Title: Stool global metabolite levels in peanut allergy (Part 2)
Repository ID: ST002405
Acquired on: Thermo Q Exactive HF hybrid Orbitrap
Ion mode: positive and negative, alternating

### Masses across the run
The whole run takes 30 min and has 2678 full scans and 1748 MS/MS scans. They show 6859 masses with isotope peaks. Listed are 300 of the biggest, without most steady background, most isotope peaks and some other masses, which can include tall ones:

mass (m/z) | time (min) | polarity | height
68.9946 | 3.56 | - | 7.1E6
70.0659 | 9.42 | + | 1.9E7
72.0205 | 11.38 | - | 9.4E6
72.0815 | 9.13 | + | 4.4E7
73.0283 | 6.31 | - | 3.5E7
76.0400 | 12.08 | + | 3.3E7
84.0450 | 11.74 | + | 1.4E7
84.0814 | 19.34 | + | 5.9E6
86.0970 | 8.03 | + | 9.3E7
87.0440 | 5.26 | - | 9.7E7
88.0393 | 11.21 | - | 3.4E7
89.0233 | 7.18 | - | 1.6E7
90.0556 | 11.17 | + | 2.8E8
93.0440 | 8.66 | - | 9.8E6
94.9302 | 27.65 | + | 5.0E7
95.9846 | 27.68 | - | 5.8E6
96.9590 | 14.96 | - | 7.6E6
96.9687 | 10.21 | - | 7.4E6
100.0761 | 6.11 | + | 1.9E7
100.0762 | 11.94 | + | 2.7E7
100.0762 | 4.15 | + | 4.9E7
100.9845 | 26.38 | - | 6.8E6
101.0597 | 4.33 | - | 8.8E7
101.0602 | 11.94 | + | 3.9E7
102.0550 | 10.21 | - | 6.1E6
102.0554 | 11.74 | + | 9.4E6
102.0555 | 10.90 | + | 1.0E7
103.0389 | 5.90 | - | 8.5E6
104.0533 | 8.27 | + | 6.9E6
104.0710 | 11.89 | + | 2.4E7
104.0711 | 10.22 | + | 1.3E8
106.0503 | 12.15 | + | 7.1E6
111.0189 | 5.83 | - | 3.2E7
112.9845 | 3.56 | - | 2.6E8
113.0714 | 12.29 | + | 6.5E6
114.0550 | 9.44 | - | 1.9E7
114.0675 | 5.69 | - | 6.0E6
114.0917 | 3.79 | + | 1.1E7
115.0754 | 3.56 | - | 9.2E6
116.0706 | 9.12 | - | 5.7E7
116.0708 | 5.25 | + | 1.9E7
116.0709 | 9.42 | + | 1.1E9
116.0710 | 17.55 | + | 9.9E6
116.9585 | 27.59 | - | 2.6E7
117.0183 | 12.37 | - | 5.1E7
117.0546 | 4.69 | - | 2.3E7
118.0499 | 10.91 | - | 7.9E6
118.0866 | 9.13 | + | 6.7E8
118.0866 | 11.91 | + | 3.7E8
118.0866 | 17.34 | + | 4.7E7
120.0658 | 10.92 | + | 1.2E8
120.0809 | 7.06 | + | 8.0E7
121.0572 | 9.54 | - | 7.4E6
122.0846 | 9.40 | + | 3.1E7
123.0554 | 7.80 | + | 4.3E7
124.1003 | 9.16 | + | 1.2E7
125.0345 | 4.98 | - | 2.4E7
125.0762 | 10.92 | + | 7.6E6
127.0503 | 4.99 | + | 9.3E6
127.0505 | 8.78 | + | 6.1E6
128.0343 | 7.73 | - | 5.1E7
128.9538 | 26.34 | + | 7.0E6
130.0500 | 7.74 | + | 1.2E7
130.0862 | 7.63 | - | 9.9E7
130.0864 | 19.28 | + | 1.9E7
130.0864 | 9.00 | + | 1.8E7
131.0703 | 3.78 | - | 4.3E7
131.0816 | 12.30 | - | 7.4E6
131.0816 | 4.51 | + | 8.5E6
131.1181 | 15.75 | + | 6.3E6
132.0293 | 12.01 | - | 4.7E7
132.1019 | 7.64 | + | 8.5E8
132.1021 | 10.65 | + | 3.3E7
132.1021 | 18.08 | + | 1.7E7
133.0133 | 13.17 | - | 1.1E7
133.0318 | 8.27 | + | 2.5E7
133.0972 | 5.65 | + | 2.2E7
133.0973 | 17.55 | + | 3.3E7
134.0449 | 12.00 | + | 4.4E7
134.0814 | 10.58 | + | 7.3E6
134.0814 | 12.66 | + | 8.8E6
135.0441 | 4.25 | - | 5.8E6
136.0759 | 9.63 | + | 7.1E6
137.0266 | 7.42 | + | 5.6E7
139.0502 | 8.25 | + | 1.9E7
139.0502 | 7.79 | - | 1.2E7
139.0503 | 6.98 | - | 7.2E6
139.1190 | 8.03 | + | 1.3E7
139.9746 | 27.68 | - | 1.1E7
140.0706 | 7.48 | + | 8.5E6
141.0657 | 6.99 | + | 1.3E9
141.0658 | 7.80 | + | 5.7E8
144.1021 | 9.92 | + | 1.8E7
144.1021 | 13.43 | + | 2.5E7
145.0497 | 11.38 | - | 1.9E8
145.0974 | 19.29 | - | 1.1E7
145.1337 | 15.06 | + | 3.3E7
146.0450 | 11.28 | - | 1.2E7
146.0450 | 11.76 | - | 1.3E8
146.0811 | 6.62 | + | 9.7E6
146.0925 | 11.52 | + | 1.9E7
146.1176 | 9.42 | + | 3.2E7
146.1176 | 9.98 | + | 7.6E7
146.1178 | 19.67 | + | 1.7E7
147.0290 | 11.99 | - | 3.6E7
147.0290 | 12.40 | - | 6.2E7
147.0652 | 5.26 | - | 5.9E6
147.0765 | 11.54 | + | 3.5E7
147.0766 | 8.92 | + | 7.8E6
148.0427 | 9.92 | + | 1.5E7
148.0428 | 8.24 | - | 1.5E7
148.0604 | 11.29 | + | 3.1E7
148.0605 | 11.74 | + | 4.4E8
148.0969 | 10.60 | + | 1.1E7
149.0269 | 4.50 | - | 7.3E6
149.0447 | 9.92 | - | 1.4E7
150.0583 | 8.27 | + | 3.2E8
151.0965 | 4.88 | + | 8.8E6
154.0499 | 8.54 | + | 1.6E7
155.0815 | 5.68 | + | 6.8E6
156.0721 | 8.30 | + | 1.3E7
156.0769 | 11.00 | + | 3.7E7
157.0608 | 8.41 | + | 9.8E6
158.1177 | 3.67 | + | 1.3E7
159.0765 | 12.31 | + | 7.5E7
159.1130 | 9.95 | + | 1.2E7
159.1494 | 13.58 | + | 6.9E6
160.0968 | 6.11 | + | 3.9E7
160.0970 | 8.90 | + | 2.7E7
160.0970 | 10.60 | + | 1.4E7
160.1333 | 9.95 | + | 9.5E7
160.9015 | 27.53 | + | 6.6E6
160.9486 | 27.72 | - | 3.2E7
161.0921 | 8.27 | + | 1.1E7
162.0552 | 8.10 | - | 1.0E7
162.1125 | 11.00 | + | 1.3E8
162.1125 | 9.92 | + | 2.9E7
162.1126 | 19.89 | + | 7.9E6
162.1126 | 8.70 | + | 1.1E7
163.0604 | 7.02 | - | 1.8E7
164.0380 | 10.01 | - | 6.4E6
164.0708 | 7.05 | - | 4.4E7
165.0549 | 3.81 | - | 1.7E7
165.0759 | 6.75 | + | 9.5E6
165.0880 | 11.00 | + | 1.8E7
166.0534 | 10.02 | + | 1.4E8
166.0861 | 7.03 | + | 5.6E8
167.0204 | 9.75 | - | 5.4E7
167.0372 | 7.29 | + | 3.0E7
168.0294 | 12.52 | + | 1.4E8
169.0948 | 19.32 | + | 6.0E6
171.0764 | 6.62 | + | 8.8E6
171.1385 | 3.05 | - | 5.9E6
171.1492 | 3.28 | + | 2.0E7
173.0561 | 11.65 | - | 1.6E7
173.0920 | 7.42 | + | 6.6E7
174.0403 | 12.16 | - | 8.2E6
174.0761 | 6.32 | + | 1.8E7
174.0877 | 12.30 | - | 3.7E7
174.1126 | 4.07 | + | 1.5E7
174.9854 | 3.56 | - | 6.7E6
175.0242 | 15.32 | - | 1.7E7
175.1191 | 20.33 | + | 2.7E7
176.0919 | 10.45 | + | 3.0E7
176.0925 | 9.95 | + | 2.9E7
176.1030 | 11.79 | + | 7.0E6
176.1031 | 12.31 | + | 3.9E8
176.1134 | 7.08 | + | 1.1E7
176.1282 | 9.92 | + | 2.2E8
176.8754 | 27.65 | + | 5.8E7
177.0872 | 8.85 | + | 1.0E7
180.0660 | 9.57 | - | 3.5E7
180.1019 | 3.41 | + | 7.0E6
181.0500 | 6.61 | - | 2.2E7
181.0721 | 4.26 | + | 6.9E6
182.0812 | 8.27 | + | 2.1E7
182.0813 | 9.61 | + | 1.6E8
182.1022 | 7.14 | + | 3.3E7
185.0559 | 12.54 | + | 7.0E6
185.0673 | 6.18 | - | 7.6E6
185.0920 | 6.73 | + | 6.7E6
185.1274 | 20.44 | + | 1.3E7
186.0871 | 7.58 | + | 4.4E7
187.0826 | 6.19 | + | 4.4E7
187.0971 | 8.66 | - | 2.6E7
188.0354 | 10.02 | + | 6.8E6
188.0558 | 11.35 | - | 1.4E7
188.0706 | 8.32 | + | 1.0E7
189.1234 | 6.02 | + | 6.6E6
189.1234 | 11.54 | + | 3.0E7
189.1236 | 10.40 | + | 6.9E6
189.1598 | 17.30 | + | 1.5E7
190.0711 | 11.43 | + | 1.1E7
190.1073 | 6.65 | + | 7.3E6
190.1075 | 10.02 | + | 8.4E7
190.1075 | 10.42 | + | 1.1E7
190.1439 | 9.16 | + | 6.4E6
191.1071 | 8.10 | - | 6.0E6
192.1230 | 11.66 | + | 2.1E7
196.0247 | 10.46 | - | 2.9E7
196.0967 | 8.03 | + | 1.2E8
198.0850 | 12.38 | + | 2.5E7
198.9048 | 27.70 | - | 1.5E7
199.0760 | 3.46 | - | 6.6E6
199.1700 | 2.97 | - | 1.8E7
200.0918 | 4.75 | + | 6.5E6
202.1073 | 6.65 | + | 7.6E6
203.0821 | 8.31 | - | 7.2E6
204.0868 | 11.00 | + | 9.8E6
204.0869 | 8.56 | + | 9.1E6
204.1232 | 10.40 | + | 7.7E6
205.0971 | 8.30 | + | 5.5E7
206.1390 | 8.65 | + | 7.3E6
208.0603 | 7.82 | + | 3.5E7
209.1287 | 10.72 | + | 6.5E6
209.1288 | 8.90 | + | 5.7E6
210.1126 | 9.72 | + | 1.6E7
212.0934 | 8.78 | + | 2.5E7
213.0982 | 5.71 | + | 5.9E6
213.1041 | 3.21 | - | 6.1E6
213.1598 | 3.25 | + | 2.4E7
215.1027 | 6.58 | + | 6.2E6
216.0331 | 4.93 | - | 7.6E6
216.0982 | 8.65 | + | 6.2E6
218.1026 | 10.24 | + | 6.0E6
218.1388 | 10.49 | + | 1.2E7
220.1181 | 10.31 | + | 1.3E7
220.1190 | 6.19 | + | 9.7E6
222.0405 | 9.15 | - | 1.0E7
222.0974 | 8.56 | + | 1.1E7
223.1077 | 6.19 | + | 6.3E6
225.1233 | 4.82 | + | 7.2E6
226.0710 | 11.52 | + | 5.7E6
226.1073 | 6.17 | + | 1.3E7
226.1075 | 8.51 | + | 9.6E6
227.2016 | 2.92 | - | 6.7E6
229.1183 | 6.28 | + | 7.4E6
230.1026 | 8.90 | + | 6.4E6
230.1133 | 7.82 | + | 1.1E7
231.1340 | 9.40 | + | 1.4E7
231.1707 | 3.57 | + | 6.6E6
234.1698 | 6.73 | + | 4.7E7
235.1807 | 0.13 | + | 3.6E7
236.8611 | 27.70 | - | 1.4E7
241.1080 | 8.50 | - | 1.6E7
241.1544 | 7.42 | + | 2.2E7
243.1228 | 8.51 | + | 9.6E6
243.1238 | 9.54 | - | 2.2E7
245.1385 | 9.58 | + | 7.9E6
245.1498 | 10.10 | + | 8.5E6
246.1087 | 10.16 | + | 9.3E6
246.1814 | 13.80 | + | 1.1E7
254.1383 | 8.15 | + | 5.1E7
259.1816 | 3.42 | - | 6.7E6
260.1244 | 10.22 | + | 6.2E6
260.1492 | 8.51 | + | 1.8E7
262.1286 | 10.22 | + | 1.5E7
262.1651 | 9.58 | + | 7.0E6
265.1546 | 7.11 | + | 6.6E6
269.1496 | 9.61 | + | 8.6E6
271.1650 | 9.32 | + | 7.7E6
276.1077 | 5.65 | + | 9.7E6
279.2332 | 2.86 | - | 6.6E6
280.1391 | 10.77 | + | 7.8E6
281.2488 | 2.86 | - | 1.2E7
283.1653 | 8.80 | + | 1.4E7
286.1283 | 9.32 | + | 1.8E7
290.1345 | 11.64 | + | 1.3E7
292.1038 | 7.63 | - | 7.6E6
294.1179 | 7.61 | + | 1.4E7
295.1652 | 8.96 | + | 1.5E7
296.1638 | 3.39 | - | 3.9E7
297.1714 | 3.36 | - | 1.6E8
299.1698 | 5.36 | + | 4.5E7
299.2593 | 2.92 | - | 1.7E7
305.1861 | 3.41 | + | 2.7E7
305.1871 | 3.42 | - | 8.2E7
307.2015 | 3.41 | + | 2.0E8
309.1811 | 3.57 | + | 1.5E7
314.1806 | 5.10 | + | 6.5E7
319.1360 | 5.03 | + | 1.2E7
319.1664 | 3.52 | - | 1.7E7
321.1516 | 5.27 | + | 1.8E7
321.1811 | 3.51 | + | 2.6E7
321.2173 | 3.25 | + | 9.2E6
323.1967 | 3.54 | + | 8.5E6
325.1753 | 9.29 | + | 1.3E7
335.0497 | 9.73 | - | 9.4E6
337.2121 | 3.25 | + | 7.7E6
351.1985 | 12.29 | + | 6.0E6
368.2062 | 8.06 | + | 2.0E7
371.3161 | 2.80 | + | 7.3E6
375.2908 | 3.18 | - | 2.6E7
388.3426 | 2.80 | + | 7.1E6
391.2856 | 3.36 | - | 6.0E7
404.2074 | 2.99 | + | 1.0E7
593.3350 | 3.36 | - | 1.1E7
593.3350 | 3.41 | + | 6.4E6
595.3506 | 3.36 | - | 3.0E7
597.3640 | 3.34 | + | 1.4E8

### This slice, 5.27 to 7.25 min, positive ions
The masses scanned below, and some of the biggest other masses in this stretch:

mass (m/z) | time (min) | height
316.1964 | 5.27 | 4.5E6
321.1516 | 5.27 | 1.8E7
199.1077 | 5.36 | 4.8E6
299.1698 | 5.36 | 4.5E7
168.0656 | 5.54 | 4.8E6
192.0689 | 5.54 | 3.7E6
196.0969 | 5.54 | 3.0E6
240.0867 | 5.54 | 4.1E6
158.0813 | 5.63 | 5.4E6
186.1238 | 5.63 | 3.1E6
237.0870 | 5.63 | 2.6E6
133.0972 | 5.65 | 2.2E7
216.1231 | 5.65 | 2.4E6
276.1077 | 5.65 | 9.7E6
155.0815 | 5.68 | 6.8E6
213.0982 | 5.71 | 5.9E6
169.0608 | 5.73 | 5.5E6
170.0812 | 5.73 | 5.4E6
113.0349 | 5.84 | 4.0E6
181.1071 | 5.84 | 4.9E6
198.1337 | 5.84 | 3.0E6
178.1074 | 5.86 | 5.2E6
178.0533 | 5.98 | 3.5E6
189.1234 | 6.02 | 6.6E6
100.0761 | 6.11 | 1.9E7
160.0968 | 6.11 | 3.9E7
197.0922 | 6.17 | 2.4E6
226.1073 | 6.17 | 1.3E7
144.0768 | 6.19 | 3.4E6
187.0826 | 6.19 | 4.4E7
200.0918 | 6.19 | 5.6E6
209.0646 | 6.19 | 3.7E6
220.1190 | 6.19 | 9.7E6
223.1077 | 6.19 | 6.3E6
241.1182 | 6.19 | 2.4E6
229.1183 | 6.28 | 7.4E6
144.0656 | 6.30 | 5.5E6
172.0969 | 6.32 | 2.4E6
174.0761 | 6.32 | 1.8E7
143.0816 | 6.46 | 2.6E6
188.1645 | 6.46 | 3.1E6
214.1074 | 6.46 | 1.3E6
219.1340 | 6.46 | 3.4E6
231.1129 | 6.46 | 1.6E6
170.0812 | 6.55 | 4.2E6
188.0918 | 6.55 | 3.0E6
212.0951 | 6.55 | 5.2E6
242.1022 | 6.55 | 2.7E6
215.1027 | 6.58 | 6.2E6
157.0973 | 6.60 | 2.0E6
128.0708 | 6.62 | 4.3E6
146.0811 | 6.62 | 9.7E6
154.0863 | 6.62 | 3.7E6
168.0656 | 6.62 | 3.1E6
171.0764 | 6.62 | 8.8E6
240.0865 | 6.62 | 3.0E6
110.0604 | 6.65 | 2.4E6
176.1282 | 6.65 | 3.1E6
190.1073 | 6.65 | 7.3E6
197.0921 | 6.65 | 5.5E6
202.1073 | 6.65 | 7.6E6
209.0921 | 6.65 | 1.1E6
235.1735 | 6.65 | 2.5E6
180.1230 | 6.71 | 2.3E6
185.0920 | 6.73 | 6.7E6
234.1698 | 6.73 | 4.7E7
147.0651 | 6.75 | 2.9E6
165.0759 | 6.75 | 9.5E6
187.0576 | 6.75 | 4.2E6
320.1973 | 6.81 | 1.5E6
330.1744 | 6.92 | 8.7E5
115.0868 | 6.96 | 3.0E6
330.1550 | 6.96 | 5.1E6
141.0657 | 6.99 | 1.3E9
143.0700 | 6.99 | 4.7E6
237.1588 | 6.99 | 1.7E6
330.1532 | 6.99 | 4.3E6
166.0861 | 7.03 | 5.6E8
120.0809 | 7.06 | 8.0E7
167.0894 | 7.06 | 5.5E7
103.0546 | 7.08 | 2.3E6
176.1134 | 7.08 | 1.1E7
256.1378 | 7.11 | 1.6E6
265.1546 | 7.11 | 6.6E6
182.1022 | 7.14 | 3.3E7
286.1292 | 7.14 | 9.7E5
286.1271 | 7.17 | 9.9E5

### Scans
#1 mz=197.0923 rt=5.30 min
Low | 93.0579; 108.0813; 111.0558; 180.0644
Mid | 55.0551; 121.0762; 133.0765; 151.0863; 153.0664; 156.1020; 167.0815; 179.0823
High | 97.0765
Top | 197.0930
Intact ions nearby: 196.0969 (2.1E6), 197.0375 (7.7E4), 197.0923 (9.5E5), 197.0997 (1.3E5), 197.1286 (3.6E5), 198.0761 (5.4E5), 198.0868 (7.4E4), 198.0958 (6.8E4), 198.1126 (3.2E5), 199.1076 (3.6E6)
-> Ion formula C9H13N2O3+; adduct and structure open. Estimated probability 0.95.
Peaks:
  m/z 197.0930 precursor
  m/z 179.0823 C9H11N2O2+ (H2O lost)
  m/z 167.0815 C8H11N2O2+ (CH2O lost)
  m/z 153.0664 C7H9N2O2+ (C2H4O lost)
  m/z 151.0863 C8H11N2O+ (CH2O2 lost)
  m/z 133.0765 C8H9N2+ (CH2O2 + H2O lost)
  m/z 121.0762 C7H9N2+ (C2H4O3 lost)
  m/z 111.0558 C5H7N2O+ (C4H6O2 lost)
  m/z 108.0813 C7H10N+ (C2H3NO3 lost)
  m/z 97.0765 C5H9N2+
  m/z 93.0579 C6H7N+•
  m/z 55.0551 C4H7+

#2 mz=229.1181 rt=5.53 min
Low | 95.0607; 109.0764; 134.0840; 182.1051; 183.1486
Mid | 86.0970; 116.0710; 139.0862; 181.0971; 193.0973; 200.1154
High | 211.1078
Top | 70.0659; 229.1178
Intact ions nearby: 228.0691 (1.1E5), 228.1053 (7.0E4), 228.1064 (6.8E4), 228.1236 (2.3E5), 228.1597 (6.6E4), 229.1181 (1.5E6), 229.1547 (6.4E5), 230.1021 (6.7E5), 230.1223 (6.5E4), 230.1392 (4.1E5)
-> Tentative composition C10H17N2O4+. Estimated probability 0.78. Likely class: Carboxylic acids and derivatives.
Peaks:
  m/z 229.1178 precursor
  m/z 211.1078 C10H15N2O3+ (H2O lost)
  m/z 193.0973 C10H13N2O2+ (2 H2O lost)
  m/z 181.0971 C9H13N2O2+ (CH4O2 lost)
  m/z 139.0862 C7H11N2O+ (C3H6O3 lost)
  m/z 116.0710 C5H10NO2+
  m/z 109.0764 C6H9N2+
  m/z 95.0607 C5H7N2+
  m/z 86.0970 C5H12N+
  m/z 70.0659 C4H8N+

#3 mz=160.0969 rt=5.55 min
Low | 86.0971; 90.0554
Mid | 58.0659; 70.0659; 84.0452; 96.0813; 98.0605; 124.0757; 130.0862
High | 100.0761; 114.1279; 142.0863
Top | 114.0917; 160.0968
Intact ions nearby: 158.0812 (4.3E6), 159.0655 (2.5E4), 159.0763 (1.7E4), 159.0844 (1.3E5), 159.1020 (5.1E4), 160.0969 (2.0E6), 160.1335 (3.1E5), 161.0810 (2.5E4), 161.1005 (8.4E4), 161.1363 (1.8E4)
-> C7H14NO3+; most likely C7H13NO3 as [M+H]+. No structure assigned. Estimated probability 0.94. Likely class: Carboxylic acids and derivatives.
Candidates for C7H13NO3 [M+H]+, with the chance of each:
  CC(=O)C(C)NC(C)C(=O)O (in silico): 15%
  2-[[(2S)-1-oxobutan-2-yl]amino]propanoic acid, CCC(C=O)NC(C)C(=O)O: 4%
  not listed: 81%
Peaks:
  m/z 160.0968 precursor
  m/z 142.0863 C7H12NO2+ (H2O lost)
  m/z 130.0862 C6H12NO2+ (CH2O lost)
  m/z 124.0757 C7H10NO+ (2 H2O lost)
  m/z 114.0917 C6H12NO+ (CH2O2 lost)
  m/z 100.0761 C5H10NO+ (C2H4O2 lost)
  m/z 98.0605 C5H8NO+ (C2H6O2 lost)
  m/z 96.0813 C6H10N+ (CH2O2 + H2O lost)
  m/z 90.0554 C3H8NO2+ (C4H6O lost)
  m/z 86.0971 C5H12N+ (C2H2O3 lost)
  m/z 84.0452 C4H6NO+ (C3H8O2 lost)
  m/z 70.0659 C4H8N+ (C3H6O3 lost)
  m/z 58.0659 C3H8N+

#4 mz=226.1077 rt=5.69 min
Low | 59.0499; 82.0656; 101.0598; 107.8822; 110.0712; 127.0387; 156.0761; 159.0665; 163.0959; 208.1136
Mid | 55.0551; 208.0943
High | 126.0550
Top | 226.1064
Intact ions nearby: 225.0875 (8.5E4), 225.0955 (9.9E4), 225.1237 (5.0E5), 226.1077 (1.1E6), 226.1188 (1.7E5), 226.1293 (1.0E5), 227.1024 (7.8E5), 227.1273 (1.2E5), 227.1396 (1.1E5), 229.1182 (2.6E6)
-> C11H16NO4+; most likely C11H15NO4 as [M+H]+. No structure assigned. Estimated probability 0.91.
Candidates for C11H15NO4 [M+H]+, with the chance of each:
  5-(3-hydroxy-2-methyl-4-oxo-1-pyridinyl)pentanoic acid, Cc1c(O)c(=O)ccn1CCCCC(=O)O: 12%
  Cc1cc(O)cc(=O)n1CCCCC(=O)O (in silico): 6%
  not listed: 82%
Peaks:
  m/z 226.1064 precursor
  m/z 159.0665 C7H11O4+ (C4H5N lost)
  m/z 127.0387 C6H7O3+ (C5H9NO lost)
  m/z 126.0550 C6H8NO2+
  m/z 101.0598 C5H9O2+
  m/z 82.0656 C5H8N+
  m/z 59.0499 C3H7O+
  m/z 55.0551 C4H7+

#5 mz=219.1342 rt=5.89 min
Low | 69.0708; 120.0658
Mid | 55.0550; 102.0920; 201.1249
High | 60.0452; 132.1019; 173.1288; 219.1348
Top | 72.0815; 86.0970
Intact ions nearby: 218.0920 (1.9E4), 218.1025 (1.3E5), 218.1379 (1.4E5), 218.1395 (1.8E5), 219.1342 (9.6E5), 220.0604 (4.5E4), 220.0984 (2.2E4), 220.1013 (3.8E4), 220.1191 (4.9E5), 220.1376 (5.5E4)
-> C9H19N2O4+; most likely C9H18N2O4 as [M+H]+. No structure assigned. Estimated probability 0.97. Likely class: Carboxylic acids and derivatives.
Peaks:
  m/z 219.1348 precursor
  m/z 201.1249 C9H17N2O3+ (H2O lost)
  m/z 173.1288 C8H17N2O2+ (CH2O2 lost)
  m/z 132.1019 C6H14NO2+ (C3H5NO2 lost)
  m/z 120.0658 C4H10NO3+ (C5H9NO lost)
  m/z 102.0920 C5H12NO+
  m/z 86.0970 C5H12N+
  m/z 72.0815 C4H10N+
  m/z 69.0708 C5H9+
  m/z 60.0452 C2H6NO+
  m/z 55.0550 C4H7+

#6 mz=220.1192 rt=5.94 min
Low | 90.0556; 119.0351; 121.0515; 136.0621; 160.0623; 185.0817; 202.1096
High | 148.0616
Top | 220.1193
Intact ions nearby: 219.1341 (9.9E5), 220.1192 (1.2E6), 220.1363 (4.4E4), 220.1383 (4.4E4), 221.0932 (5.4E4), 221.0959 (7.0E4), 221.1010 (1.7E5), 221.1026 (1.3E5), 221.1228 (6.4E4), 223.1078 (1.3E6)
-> Tentatively 3-ethyl-1-(7H-purin-6-yl)azetidin-3-ol, CCC1(O)CN(c2ncnc3nc[nH]c23)C1 or a related isomer (C10H13N5O, [M+H]+). Estimated probability 0.51. Likely class: Imidazopyrimidines.
Peaks:
  m/z 220.1193 precursor
  m/z 202.1096 C10H12N5+ (H2O lost)
  m/z 185.0817 C10H9N4+ (H2O + NH3 lost)
  m/z 160.0623 C7H6N5+ (C3H8O lost)
  m/z 148.0616 C6H6N5+ (C4H8O lost)
  m/z 136.0621 C5H6N5+ (C5H8O lost)
  m/z 121.0515 C5H5N4+ (C5H9NO lost)
  m/z 119.0351 C5H3N4+

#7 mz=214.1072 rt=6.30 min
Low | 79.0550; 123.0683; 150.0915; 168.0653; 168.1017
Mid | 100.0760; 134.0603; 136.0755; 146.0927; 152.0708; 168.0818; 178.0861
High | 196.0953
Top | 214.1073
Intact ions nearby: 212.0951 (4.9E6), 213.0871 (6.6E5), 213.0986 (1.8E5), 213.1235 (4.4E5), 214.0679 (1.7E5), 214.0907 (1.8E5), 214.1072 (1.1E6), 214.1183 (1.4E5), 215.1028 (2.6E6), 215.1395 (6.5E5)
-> Ion formula C10H16NO4+; adduct and structure open. Estimated probability 0.98.
Candidates for C10H15NO4 [M+H]+, with the chance of each:
  OCC(O)C(O)CNc1ccc(O)cc1: 10%
  not listed: 90%
Peaks:
  m/z 214.1073 precursor
  m/z 178.0861 C10H12NO2+ (2 H2O lost)
  m/z 168.1017 C9H14NO2+ (CH2O2 lost)
  m/z 168.0653 C8H10NO3+ (C2H6O lost)
  m/z 152.0708 C8H10NO2+ (C2H6O2 lost)
  m/z 150.0915 C9H12NO+ (CH2O2 + H2O lost)
  m/z 136.0755 C8H10NO+ (C2H6O3 lost)
  m/z 134.0603 C8H8NO+
  m/z 123.0683 C7H9NO+•
  m/z 100.0760 C5H10NO+
  m/z 79.0550 C6H7+

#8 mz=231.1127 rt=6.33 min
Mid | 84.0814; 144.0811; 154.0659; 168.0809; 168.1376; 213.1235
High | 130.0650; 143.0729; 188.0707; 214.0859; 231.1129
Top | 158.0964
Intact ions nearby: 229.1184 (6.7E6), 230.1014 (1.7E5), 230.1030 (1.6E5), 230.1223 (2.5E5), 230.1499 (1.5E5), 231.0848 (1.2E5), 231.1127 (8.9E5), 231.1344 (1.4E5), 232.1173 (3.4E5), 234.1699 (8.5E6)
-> Tentative: Tetrahydroharman-3-carboxylic acid (C13H14N2O2, [M+H]+), c1ccc2c3c([nH]c2c1)C(C)NC(C(=O)O)C3, or a close isomer. (Alkaloids and derivatives / Harmala alkaloids).
Peaks:
  m/z 231.1129 precursor
  m/z 214.0859 C13H12NO2+ (NH3 lost)
  m/z 188.0707 C11H10NO2+ (C2H5N lost)
  m/z 168.0809 C12H10N+ (CH5NO2 lost)
  m/z 158.0964 C11H12N+ (C2H3NO2 lost)
  m/z 154.0659 C11H8N+ (C2H7NO2 lost)
  m/z 144.0811 C10H10N+ (C3H5NO2 lost)
  m/z 143.0729 C10H9N+•
  m/z 130.0650 C9H8N+

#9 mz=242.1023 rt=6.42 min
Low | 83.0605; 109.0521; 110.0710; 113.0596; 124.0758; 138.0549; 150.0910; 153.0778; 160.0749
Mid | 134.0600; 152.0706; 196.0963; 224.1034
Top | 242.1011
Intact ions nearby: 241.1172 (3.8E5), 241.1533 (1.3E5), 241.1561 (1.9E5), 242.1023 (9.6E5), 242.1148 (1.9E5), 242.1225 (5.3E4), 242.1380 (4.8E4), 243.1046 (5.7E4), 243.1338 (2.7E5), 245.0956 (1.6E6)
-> Mass differences fit CH2O2 to 196.0963, C5H7NO3 to 113.0596. By mass alone: 110.0710 C5H8N3+, 83.0605 C4H7N2+. No confident formula. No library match.

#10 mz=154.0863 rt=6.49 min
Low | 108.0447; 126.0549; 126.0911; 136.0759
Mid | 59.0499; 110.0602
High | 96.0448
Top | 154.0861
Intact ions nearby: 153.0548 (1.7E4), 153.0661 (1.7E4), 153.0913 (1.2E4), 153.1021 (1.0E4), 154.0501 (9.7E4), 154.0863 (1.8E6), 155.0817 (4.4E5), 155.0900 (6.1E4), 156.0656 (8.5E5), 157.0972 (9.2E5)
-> Ion formula C8H12NO2+; adduct and structure open. Estimated probability 1.00.
Peaks:
  m/z 154.0861 precursor
  m/z 136.0759 C8H10NO+ (H2O lost)
  m/z 126.0911 C7H12NO+ (CO lost)
  m/z 126.0549 C6H8NO2+ (C2H4 lost)
  m/z 110.0602 C6H8NO+ (C2H4O lost)
  m/z 108.0447 C6H6NO+ (C2H6O lost)
  m/z 96.0448 C5H6NO+ (C3H6O lost)
  m/z 59.0499 C3H7O+ (C5H5NO lost)

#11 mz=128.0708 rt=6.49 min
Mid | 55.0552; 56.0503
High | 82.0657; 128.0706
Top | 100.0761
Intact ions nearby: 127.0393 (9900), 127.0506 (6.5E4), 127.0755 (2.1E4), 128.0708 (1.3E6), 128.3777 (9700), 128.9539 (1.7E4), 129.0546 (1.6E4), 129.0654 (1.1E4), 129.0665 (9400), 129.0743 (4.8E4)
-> Ion formula C6H10NO2+; adduct and structure open. Estimated probability 1.00.
Peaks:
  m/z 128.0706 precursor
  m/z 100.0761 C5H10NO+ (CO lost)
  m/z 82.0657 C5H8N+ (CH2O2 lost)
  m/z 56.0503 C3H6N+ (C3H4O2 lost)
  m/z 55.0552 C4H7+ (C2H3NO2 lost)

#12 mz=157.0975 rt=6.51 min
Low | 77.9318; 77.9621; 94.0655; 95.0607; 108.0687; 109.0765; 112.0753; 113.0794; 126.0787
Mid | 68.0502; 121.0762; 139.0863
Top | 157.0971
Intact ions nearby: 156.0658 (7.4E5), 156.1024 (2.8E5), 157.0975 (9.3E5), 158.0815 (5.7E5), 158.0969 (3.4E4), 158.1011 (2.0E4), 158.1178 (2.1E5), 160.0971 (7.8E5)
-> Ion formula C7H13N2O2+; adduct and structure open. Estimated probability 0.97.
Peaks:
  m/z 157.0971 precursor
  m/z 139.0863 C7H11N2O+ (H2O lost)
  m/z 121.0762 C7H9N2+ (2 H2O lost)
  m/z 112.0753 C6H10NO+ (CH3NO lost)
  m/z 109.0765 C6H9N2+ (CH4O2 lost)
  m/z 108.0687 C6H8N2+•
  m/z 95.0607 C5H7N2+ (C2H6O2 lost)
  m/z 94.0655 C6H8N+ (CH5NO2 lost)
  m/z 68.0502 C4H6N+ (C3H7NO2 lost)

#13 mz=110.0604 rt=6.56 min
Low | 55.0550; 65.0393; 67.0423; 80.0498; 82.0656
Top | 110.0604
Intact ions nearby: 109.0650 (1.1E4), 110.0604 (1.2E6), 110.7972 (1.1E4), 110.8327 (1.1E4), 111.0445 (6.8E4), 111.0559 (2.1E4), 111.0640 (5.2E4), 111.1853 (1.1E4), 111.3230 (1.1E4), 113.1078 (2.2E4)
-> Comes out with scan 10, which has this ion among its fragments, so it may be a piece formed before the scan. Without that clue: C6H8NO+; most likely C6H7NO as [M+H]+. No structure assigned. Estimated probability 0.97. Likely class: Pyridines and derivatives.
Candidates for C6H7NO [M+H]+, with the chance of each:
  3-Hydroxy-2-methylpyridine, Cc1ncccc1O: 28%
  6-Methyl-3-hydroxypyridine, Cc1ccc(O)cn1: 4%
  not listed: 68%
Peaks:
  m/z 110.0604 precursor
  m/z 82.0656 C5H8N+ (CO lost)
  m/z 80.0498 C5H6N+ (CH2O lost)
  m/z 65.0393 C5H5+ (CH3NO lost)
  m/z 55.0550 C4H7+ (C2HNO lost)

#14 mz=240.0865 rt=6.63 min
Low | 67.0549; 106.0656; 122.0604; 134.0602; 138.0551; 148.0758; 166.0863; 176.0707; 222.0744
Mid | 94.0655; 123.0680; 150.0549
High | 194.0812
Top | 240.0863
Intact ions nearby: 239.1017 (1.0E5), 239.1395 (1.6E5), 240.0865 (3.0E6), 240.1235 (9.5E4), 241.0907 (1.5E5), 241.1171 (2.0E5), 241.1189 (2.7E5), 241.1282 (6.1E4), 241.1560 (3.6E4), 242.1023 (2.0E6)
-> C11H14NO5+; most likely C11H13NO5 as [M+H]+. No structure assigned. Estimated probability 0.82.
Peaks:
  m/z 240.0863 precursor
  m/z 194.0812 C10H12NO3+ (CH2O2 lost)
  m/z 176.0707 C10H10NO2+ (CH2O2 + H2O lost)
  m/z 166.0863 C9H12NO2+ (C2H2O3 lost)
  m/z 150.0549 C8H8NO2+ (C3H6O3 lost)
  m/z 148.0758 C9H10NO+ (C2H4O4 lost)
  m/z 138.0551 C7H8NO2+
  m/z 134.0602 C8H8NO+
  m/z 123.0680 C7H9NO+•
  m/z 122.0604 C7H8NO+
  m/z 106.0656 C7H8N+
  m/z 94.0655 C6H8N+
  m/z 67.0549 C5H7+

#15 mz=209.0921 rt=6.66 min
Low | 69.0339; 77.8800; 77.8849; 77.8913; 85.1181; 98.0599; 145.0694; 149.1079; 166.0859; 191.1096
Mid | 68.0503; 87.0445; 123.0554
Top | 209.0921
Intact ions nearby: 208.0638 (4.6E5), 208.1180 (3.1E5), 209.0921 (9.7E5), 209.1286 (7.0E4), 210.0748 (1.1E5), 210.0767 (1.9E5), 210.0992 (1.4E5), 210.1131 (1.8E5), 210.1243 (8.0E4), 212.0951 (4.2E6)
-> C10H13N2O3+; most likely C8H9NO3 as [M+CH3CN+H]+. No structure assigned. Another ion of the same compound would help confirm this. Estimated probability 0.75.
Peaks:
  m/z 209.0921 precursor
  m/z 166.0859 C9H12NO2+ (HNCO lost)
  m/z 123.0554 C6H7N2O+ (C4H6O2 lost)
  m/z 98.0599 C5H8NO+
  m/z 87.0445 C4H7O2+
  m/z 69.0339 C4H5O+
  m/z 68.0503 C4H6N+

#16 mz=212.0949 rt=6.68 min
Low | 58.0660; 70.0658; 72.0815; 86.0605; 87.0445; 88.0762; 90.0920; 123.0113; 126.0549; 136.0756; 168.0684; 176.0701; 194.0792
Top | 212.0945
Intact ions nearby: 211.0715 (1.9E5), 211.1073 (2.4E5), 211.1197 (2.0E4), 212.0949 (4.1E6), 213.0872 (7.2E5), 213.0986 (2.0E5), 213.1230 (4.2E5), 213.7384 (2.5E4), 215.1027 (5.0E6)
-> Tentative composition C7H18NO4S+. Estimated probability 0.83. Likely class: Organic sulfonic acids and derivatives.
Candidates for C7H17NO4S [M+H]+, with the chance of each:
  C[N+](C)(CCO)CCCS(=O)(=O)[O-]: 22%
  not listed: 78%
Peaks:
  m/z 212.0945 precursor
  m/z 168.0684 C5H14NO3S+ (C2H4O lost)
  m/z 126.0549 C6H8NO2+
  m/z 123.0113 C3H7O3S+ (C4H11NO lost)
  m/z 90.0920 C4H12NO+
  m/z 88.0762 C4H10NO+
  m/z 87.0445 C4H7O2+
  m/z 86.0605 C4H8NO+
  m/z 72.0815 C4H10N+
  m/z 70.0658 C4H8N+
  m/z 58.0660 C3H8N+

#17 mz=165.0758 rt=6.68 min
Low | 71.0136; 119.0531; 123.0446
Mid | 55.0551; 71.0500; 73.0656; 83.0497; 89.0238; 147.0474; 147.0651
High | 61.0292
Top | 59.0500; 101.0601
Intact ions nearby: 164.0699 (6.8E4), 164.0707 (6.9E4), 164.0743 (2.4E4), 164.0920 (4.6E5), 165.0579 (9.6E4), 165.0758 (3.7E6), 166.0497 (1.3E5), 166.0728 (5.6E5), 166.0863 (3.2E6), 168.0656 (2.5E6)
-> Ion formula C6H13O5+; adduct and structure open. Estimated probability 1.00.
Peaks:
  m/z 147.0651 C6H11O4+ (H2O lost)
  m/z 101.0601 C5H9O2+ (CH2O2 + H2O lost)
  m/z 89.0238 C3H5O3+ (C3H8O2 lost)
  m/z 83.0497 C5H7O+
  m/z 73.0656 C4H9O+ (C2H4O4 lost)
  m/z 71.0500 C4H7O+ (C2H6O4 lost)
  m/z 71.0136 C3H3O2+
  m/z 61.0292 C2H5O2+
  m/z 59.0500 C3H7O+
  m/z 55.0551 C4H7+

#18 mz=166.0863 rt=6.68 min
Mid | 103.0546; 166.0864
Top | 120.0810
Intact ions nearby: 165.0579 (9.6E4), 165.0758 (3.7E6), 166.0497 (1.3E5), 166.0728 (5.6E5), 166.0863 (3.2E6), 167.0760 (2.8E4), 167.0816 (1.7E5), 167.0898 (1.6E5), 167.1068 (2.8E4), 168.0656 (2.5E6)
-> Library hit: Phenylalanine; C9H11NO2; [M+H]+; NC(Cc1ccccc1)C(=O)O. (Carboxylic acids and derivatives).
Peaks:
  m/z 166.0864 precursor
  m/z 120.0810 C8H10N+ (CH2O2 lost)
  m/z 103.0546 C8H7+ (CH5NO2 lost)

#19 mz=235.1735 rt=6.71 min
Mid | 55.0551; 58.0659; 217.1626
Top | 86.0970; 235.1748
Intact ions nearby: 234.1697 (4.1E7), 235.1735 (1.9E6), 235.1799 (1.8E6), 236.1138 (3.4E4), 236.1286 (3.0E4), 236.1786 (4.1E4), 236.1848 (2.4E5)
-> Mass differences fit H2O to 217.1626. No confident formula. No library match.

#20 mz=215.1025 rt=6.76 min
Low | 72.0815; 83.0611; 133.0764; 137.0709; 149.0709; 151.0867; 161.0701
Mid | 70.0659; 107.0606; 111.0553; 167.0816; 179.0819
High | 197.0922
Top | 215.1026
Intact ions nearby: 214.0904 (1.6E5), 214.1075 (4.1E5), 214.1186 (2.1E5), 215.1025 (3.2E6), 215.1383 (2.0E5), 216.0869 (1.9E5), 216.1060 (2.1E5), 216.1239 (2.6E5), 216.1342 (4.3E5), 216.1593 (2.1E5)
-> C9H15N2O4+; most likely C9H14N2O4 as [M+H]+. No structure assigned. Estimated probability 0.91.
Peaks:
  m/z 215.1026 precursor
  m/z 197.0922 C9H13N2O3+ (H2O lost)
  m/z 179.0819 C9H11N2O2+ (2 H2O lost)
  m/z 167.0816 C8H11N2O2+ (CH4O2 lost)
  m/z 161.0701 C9H9N2O+ (3 H2O lost)
  m/z 151.0867 C8H11N2O+ (CH2O2 + H2O lost)
  m/z 149.0709 C8H9N2O+
  m/z 137.0709 C7H9N2O+ (C2H6O3 lost)
  m/z 133.0764 C8H9N2+
  m/z 111.0553 C5H7N2O+
  m/z 107.0606 C6H7N2+
  m/z 83.0611 C4H7N2+
  m/z 72.0815 C4H10N+
  m/z 70.0659 C4H8N+

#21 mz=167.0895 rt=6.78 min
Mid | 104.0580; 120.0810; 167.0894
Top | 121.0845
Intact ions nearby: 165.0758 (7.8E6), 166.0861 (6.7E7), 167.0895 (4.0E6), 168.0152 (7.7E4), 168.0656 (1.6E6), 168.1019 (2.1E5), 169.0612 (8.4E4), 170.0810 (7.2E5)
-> Ion formula C9H12NO2+; adduct and structure open. What was isolated is the M+1 isotope of that ion.

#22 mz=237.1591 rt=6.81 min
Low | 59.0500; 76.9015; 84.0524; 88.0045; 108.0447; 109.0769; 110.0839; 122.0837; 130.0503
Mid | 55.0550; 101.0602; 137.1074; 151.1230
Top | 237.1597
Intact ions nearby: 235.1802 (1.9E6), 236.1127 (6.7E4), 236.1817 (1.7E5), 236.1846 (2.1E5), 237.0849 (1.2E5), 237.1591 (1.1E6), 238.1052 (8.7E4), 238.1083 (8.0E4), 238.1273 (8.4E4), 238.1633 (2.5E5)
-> Tentative composition C13H21N2O2+. Estimated probability 0.55.
Peaks:
  m/z 237.1597 precursor
  m/z 151.1230 C9H15N2+ (C4H6O2 lost)
  m/z 137.1074 C8H13N2+
  m/z 109.0769 C6H9N2+
  m/z 108.0447 C6H6NO+
  m/z 101.0602 C5H9O2+
  m/z 59.0500 C3H7O+
  m/z 55.0550 C4H7+

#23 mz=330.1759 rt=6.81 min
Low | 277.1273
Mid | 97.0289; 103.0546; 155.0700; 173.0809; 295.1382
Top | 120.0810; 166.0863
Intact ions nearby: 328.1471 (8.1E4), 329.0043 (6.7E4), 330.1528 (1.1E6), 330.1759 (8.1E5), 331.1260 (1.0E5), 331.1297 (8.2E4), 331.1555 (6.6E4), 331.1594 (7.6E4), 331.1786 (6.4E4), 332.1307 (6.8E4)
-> Ion formula C12H28NO9+; adduct and structure open. This scan alone may not settle the call. Estimated probability 0.95. The spectrum may be mixed.
Peaks:
  m/z 295.1382 C12H23O8+ (H2O + NH3 lost)
  m/z 277.1273 C12H21O7+ (2 H2O + NH3 lost)
  m/z 173.0809 C8H13O4+
  m/z 166.0863 C9H12NO2+
  m/z 155.0700 C8H11O3+
  m/z 103.0546 C8H7+
  m/z 97.0289 C5H5O2+

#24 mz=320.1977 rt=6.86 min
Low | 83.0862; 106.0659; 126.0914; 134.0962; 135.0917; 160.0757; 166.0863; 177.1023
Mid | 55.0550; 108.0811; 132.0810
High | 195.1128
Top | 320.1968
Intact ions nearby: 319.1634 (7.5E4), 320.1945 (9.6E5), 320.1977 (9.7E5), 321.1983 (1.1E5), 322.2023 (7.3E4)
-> Ranked ion formulas (unconfirmed): C17H26N3O3+ 0.90. If right, neutral C17H25N3O3, [M+H]+. If C17H26N3O3+: fragments: 195.1128 C10H15N2O2+, 177.1023 C10H13N2O+, 166.0863 C9H12NO2+, 160.0757 C10H10NO+, 135.0917 C8H11N2+, 134.0962 C9H12N+, 132.0810 C9H10N+, 126.0914 C7H12NO+, 108.0811 C7H10N+, 106.0659 C7H8N+, 83.0862 C6H11+, 55.0550 C4H7+. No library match.

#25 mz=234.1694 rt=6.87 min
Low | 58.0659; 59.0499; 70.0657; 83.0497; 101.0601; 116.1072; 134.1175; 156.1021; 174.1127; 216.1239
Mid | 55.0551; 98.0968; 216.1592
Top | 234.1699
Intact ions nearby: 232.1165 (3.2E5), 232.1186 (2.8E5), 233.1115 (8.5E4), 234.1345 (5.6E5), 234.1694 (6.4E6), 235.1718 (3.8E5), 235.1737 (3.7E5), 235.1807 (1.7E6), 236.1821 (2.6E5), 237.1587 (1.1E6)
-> C11H24NO4+; most likely C11H23NO4 as [M+H]+. No structure assigned. Estimated probability 0.95.
Candidates for C11H23NO4 [M+H]+, with the chance of each:
  CC(O)CN(CCCCC(=O)O)CC(C)O (in silico): 11%
  not listed: 89%
Peaks:
  m/z 234.1699 precursor
  m/z 216.1592 C11H22NO3+ (H2O lost)
  m/z 174.1127 C8H16NO3+ (C3H8O lost)
  m/z 156.1021 C8H14NO2+
  m/z 134.1175 C6H16NO2+
  m/z 116.1072 C6H14NO+
  m/z 101.0601 C5H9O2+
  m/z 98.0968 C6H12N+
  m/z 83.0497 C5H7O+
  m/z 70.0657 C4H8N+
  m/z 59.0499 C3H7O+
  m/z 58.0659 C3H8N+
  m/z 55.0551 C4H7+

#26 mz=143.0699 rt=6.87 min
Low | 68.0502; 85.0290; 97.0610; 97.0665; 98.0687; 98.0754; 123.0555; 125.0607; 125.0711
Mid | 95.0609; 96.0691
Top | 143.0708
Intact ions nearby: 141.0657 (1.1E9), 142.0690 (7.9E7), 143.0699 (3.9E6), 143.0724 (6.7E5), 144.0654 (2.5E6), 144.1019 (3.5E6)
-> Tentative composition C7H11O3+. The call may need more than this one scan.

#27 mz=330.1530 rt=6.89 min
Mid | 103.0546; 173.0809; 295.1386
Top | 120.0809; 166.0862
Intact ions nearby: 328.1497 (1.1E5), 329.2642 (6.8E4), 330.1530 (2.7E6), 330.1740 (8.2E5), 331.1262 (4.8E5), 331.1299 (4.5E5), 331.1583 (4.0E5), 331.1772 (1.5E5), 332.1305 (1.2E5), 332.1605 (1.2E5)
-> By mass alone: 120.0809 C8H10N+, 103.0546 C8H7+. Ranked ion formulas (unconfirmed): C15H24NO7+ 0.26; C13H25NNaO7+ 0.13. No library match.

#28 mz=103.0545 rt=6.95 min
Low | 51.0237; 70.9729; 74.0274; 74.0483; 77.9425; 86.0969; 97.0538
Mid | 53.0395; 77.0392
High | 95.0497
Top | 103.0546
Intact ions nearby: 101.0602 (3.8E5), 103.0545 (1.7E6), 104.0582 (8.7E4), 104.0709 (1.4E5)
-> This mass peaks at the same time as that of scan 18, which has this ion among its fragments, so it may be a piece broken off in the ion source. Going by this scan only: Ion formula C8H7+; adduct and structure open. This scan alone may not settle the call.

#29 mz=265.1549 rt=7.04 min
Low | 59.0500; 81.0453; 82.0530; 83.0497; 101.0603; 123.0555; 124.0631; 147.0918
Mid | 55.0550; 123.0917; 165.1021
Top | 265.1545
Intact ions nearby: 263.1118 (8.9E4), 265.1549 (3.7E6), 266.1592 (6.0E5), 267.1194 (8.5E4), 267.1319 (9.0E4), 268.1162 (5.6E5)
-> Ion formula C14H21N2O3+; adduct and structure open. Estimated probability 0.97.
Peaks:
  m/z 265.1545 precursor
  m/z 165.1021 C9H13N2O+
  m/z 147.0918 C9H11N2+
  m/z 124.0631 C6H8N2O+•
  m/z 123.0917 C7H11N2+
  m/z 123.0555 C6H7N2O+
  m/z 101.0603 C5H9O2+
  m/z 83.0497 C5H7O+
  m/z 81.0453 C4H5N2+
  m/z 59.0500 C3H7O+
  m/z 55.0550 C4H7+

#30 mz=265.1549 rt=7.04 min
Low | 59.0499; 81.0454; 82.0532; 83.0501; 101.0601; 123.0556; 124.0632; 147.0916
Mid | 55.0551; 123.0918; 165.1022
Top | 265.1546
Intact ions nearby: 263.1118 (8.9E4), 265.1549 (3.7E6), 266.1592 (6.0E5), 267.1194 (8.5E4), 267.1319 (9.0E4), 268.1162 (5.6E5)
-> Ion formula C14H21N2O3+; adduct and structure open. Estimated probability 0.97.
Peaks:
  m/z 265.1546 precursor
  m/z 165.1022 C9H13N2O+
  m/z 147.0916 C9H11N2+
  m/z 124.0632 C6H8N2O+•
  m/z 123.0918 C7H11N2+
  m/z 123.0556 C6H7N2O+
  m/z 101.0601 C5H9O2+
  m/z 83.0501 C5H7O+
  m/z 81.0454 C4H5N2+
  m/z 59.0499 C3H7O+
  m/z 55.0551 C4H7+

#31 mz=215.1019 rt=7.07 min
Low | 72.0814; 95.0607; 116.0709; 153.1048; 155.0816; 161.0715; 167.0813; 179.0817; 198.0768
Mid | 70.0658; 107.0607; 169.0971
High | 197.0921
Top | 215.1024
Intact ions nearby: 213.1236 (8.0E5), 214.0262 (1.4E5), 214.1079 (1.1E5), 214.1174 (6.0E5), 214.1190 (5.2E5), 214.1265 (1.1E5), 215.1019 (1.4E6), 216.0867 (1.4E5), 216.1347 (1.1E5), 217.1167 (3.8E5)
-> C9H15N2O4+; most likely C9H14N2O4 as [M+H]+. No structure assigned. Estimated probability 0.76.
Candidates for C9H14N2O4 [M+H]+, with the chance of each:
  Cc1cn2c(n1)C(O)C(O)C(O)C2CO: 6%
  OCC1OC(C2=NCC=CN2)C(O)C1O: 4%
  not listed: 90%
Peaks:
  m/z 215.1024 precursor
  m/z 198.0768 C9H12NO4+ (NH3 lost)
  m/z 197.0921 C9H13N2O3+ (H2O lost)
  m/z 179.0817 C9H11N2O2+ (2 H2O lost)
  m/z 169.0971 C8H13N2O2+ (CH2O2 lost)
  m/z 167.0813 C8H11N2O2+ (CH4O2 lost)
  m/z 161.0715 C9H9N2O+ (3 H2O lost)
  m/z 155.0816 C7H11N2O2+ (C2H4O2 lost)
  m/z 116.0709 C5H10NO2+ (C4H5NO2 lost)
  m/z 107.0607 C6H7N2+
  m/z 95.0607 C5H7N2+
  m/z 72.0814 C4H10N+
  m/z 70.0658 C4H8N+

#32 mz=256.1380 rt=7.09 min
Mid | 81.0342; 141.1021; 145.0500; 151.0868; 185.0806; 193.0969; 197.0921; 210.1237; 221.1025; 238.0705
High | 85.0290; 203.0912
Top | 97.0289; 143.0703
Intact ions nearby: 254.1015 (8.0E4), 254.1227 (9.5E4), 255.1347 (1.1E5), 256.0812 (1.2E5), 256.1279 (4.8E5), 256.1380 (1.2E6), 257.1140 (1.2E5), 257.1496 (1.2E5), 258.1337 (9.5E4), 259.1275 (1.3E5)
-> C9H22NO7+; most likely C9H18O7 as [M+NH4]+. No structure assigned. Estimated probability 0.95.
Candidates for C9H18O7 [M+NH4]+, with the chance of each:
  3,4,5,6-tetrahydroxy-2-(2-hydroxypropoxy)hexanal, CC(O)COC(C=O)C(O)C(O)C(O)CO: 20%
  2,4,5,6-tetrahydroxy-3-(3-hydroxypropoxy)hexanal, O=CC(O)C(OCCCO)C(O)C(O)CO: 7%
  not listed: 73%
Peaks:
  m/z 221.1025 C9H17O6+ (H2O + NH3 lost)
  m/z 203.0912 C9H15O5+ (2 H2O + NH3 lost)
  m/z 185.0806 C9H13O4+
  m/z 145.0500 C6H9O4+
  m/z 143.0703 C7H11O3+
  m/z 97.0289 C5H5O2+
  m/z 85.0290 C4H5O2+
  m/z 81.0342 C5H5O+

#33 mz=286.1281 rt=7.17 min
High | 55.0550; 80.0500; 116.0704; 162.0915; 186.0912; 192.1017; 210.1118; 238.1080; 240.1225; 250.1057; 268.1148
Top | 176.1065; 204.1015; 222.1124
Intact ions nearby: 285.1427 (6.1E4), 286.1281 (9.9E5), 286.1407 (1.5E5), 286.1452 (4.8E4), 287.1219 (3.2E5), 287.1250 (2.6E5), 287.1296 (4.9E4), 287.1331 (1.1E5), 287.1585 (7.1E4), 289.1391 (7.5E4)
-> C13H20NO6+; most likely C13H19NO6 as [M+H]+. No structure assigned. Estimated probability 0.88.
Peaks:
  m/z 240.1225 C12H18NO4+ (CH2O2 lost)
  m/z 238.1080 C12H16NO4+ (CH4O2 lost)
  m/z 222.1124 C12H16NO3+ (CH2O2 + H2O lost)
  m/z 210.1118 C11H16NO3+ (C2H4O3 lost)
  m/z 204.1015 C12H14NO2+
  m/z 192.1017 C11H14NO2+ (C2H6O4 lost)
  m/z 186.0912 C12H12NO+
  m/z 176.1065 C11H14NO+
  m/z 162.0915 C10H12NO+
  m/z 116.0704 C5H10NO2+
  m/z 80.0500 C5H6N+
  m/z 55.0550 C4H7+

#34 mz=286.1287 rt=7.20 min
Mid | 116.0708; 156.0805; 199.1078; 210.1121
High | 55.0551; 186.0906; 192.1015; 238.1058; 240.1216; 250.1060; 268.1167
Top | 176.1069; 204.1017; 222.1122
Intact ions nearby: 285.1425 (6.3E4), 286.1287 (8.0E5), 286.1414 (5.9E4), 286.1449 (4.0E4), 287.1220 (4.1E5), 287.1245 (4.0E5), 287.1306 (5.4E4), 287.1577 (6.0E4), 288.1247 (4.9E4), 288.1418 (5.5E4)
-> C13H20NO6+; most likely C13H19NO6 as [M+H]+. No structure assigned. Estimated probability 0.88.
Peaks:
  m/z 268.1167 C13H18NO5+ (H2O lost)
  m/z 222.1122 C12H16NO3+ (CH2O2 + H2O lost)
  m/z 210.1121 C11H16NO3+ (C2H4O3 lost)
  m/z 204.1017 C12H14NO2+
  m/z 192.1015 C11H14NO2+ (C2H6O4 lost)
  m/z 186.0906 C12H12NO+
  m/z 176.1069 C11H14NO+
  m/z 156.0805 C11H10N+
  m/z 116.0708 C5H10NO2+
  m/z 55.0551 C4H7+

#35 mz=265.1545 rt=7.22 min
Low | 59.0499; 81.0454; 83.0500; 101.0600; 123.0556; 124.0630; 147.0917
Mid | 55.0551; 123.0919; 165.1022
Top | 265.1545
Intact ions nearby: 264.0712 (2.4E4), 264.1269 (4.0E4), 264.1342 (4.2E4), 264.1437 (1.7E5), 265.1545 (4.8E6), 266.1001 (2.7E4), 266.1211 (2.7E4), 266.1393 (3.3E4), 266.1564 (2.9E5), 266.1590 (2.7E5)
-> Ion formula C14H21N2O3+; adduct and structure open. Estimated probability 0.97.
Peaks:
  m/z 265.1545 precursor
  m/z 165.1022 C9H13N2O+
  m/z 147.0917 C9H11N2+
  m/z 124.0630 C6H8N2O+•
  m/z 123.0919 C7H11N2+
  m/z 123.0556 C6H7N2O+
  m/z 101.0600 C5H9O2+
  m/z 83.0500 C5H7O+
  m/z 81.0454 C4H5N2+
  m/z 59.0499 C3H7O+
  m/z 55.0551 C4H7+

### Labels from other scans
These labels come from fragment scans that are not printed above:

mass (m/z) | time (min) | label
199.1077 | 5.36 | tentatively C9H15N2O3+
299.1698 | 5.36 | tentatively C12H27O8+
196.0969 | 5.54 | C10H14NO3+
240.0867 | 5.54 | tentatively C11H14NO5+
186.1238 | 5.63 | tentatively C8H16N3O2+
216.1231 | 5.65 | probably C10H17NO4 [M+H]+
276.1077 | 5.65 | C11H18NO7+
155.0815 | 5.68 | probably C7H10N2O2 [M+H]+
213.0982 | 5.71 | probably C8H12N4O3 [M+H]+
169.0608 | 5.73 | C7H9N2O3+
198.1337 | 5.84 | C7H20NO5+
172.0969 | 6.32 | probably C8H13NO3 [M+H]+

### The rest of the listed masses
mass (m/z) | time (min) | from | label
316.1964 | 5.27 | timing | probably [M+NH4]+ of the molecule that gives 299.1698 (tentatively C12H26O8)
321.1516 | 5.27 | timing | probably [M+Na]+ of the molecule that gives 299.1698 (tentatively C12H26O8)
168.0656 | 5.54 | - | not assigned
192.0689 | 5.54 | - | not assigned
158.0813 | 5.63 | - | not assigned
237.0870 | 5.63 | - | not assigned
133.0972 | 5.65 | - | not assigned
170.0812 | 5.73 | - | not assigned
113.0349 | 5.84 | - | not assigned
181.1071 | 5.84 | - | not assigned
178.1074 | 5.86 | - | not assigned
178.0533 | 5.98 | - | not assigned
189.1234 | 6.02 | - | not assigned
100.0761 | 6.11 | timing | probably an in-source fragment of the molecule that gives 160.0968 (C7H13NO3)
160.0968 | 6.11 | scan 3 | probably C7H13NO3 [M+H]+
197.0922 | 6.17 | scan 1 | C9H13N2O3+
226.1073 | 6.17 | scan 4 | probably C11H15NO4 [M+H]+
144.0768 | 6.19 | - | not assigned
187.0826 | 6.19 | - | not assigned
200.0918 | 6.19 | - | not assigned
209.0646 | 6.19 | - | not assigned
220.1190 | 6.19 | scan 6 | tentatively 3-ethyl-1-(7H-purin-6-yl)azetidin-3-ol or an isomer, C10H13N5O [M+H]+
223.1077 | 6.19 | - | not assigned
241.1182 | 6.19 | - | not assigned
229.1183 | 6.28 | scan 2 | tentatively C10H17N2O4+
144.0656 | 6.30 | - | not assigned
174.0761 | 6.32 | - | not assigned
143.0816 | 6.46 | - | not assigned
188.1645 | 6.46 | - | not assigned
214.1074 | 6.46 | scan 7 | C10H16NO4+
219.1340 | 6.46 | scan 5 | probably C9H18N2O4 [M+H]+
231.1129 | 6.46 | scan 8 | tentatively Tetrahydroharman-3-carboxylic acid or an isomer, C13H14N2O2 [M+H]+
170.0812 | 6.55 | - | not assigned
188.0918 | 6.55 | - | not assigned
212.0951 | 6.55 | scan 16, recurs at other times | tentatively C7H18NO4S+ (perhaps background, or a peak's tail)
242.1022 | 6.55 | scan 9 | not assigned
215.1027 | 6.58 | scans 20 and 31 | probably C9H14N2O4 [M+H]+
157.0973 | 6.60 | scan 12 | C7H13N2O2+
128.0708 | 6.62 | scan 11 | C6H10NO2+
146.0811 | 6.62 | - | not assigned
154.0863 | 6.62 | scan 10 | C8H12NO2+
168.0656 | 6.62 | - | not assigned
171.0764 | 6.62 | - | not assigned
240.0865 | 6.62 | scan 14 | probably C11H13NO5 [M+H]+
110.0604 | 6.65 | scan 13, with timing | C6H8NO+, probably an in-source fragment of the molecule that gives 154.0863 (C8H12NO2+)
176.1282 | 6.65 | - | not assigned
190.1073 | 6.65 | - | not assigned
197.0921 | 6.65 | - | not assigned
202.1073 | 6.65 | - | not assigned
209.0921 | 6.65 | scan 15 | probably C8H9NO3 [M+CH3CN+H]+
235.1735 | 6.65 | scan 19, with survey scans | probably an isotope peak of 234.1698
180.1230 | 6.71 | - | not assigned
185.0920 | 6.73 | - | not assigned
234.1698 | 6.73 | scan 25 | probably C11H23NO4 [M+H]+
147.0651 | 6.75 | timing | probably [M+H-H2O]+ of the molecule that gives 165.0759 (C6H12O5)
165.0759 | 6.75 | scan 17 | C6H13O5+, which with 187.0576 and 147.0651 fits [M+H]+ of C6H12O5
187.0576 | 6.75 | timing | probably [M+Na]+ of the molecule that gives 165.0759 (C6H12O5)
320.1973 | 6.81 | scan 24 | not assigned
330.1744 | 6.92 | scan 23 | probably C12H28NO9+ (the spectrum may be mixed)
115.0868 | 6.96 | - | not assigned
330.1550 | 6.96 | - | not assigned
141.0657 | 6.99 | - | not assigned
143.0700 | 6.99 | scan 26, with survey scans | probably an isotope peak of 141.0657, and not the ion that its scan alone suggests
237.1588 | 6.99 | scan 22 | tentatively C13H21N2O2+
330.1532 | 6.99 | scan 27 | not assigned
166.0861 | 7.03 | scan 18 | putatively Phenylalanine, C9H11NO2 [M+H]+
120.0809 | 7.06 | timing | probably an in-source fragment of the molecule that gives 166.0861 (putatively Phenylalanine)
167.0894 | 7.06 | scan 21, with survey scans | probably an isotope peak of 166.0861
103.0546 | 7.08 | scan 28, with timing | C8H7+, probably an in-source fragment of the molecule that gives 166.0861 (putatively Phenylalanine)
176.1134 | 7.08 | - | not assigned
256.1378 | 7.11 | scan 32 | probably C9H18O7 [M+NH4]+
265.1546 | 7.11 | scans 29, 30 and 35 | C14H21N2O3+
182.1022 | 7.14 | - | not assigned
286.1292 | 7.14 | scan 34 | probably C13H19NO6 [M+H]+
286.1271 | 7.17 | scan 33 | probably C13H19NO6 [M+H]+

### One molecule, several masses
- At 5.36 min, 3 masses probably come from one molecule, C12H26O8: 299.1698 [M+H]+, 321.1516 [M+Na]+ and 316.1964 [M+NH4]+.
- At 6.11 min, 2 masses probably come from one molecule, C7H13NO3: 160.0968 [M+H]+ and 100.0761 fragment.
- At 6.75 min, 3 masses probably come from one molecule, C6H12O5: 165.0759 [M+H]+, 187.0576 [M+Na]+ and 147.0651 [M+H-H2O]+.
- At 7.03 min, 3 masses probably come from one molecule, putatively Phenylalanine (C9H11NO2): 166.0861 [M+H]+, 103.0546 fragment and 120.0809 fragment.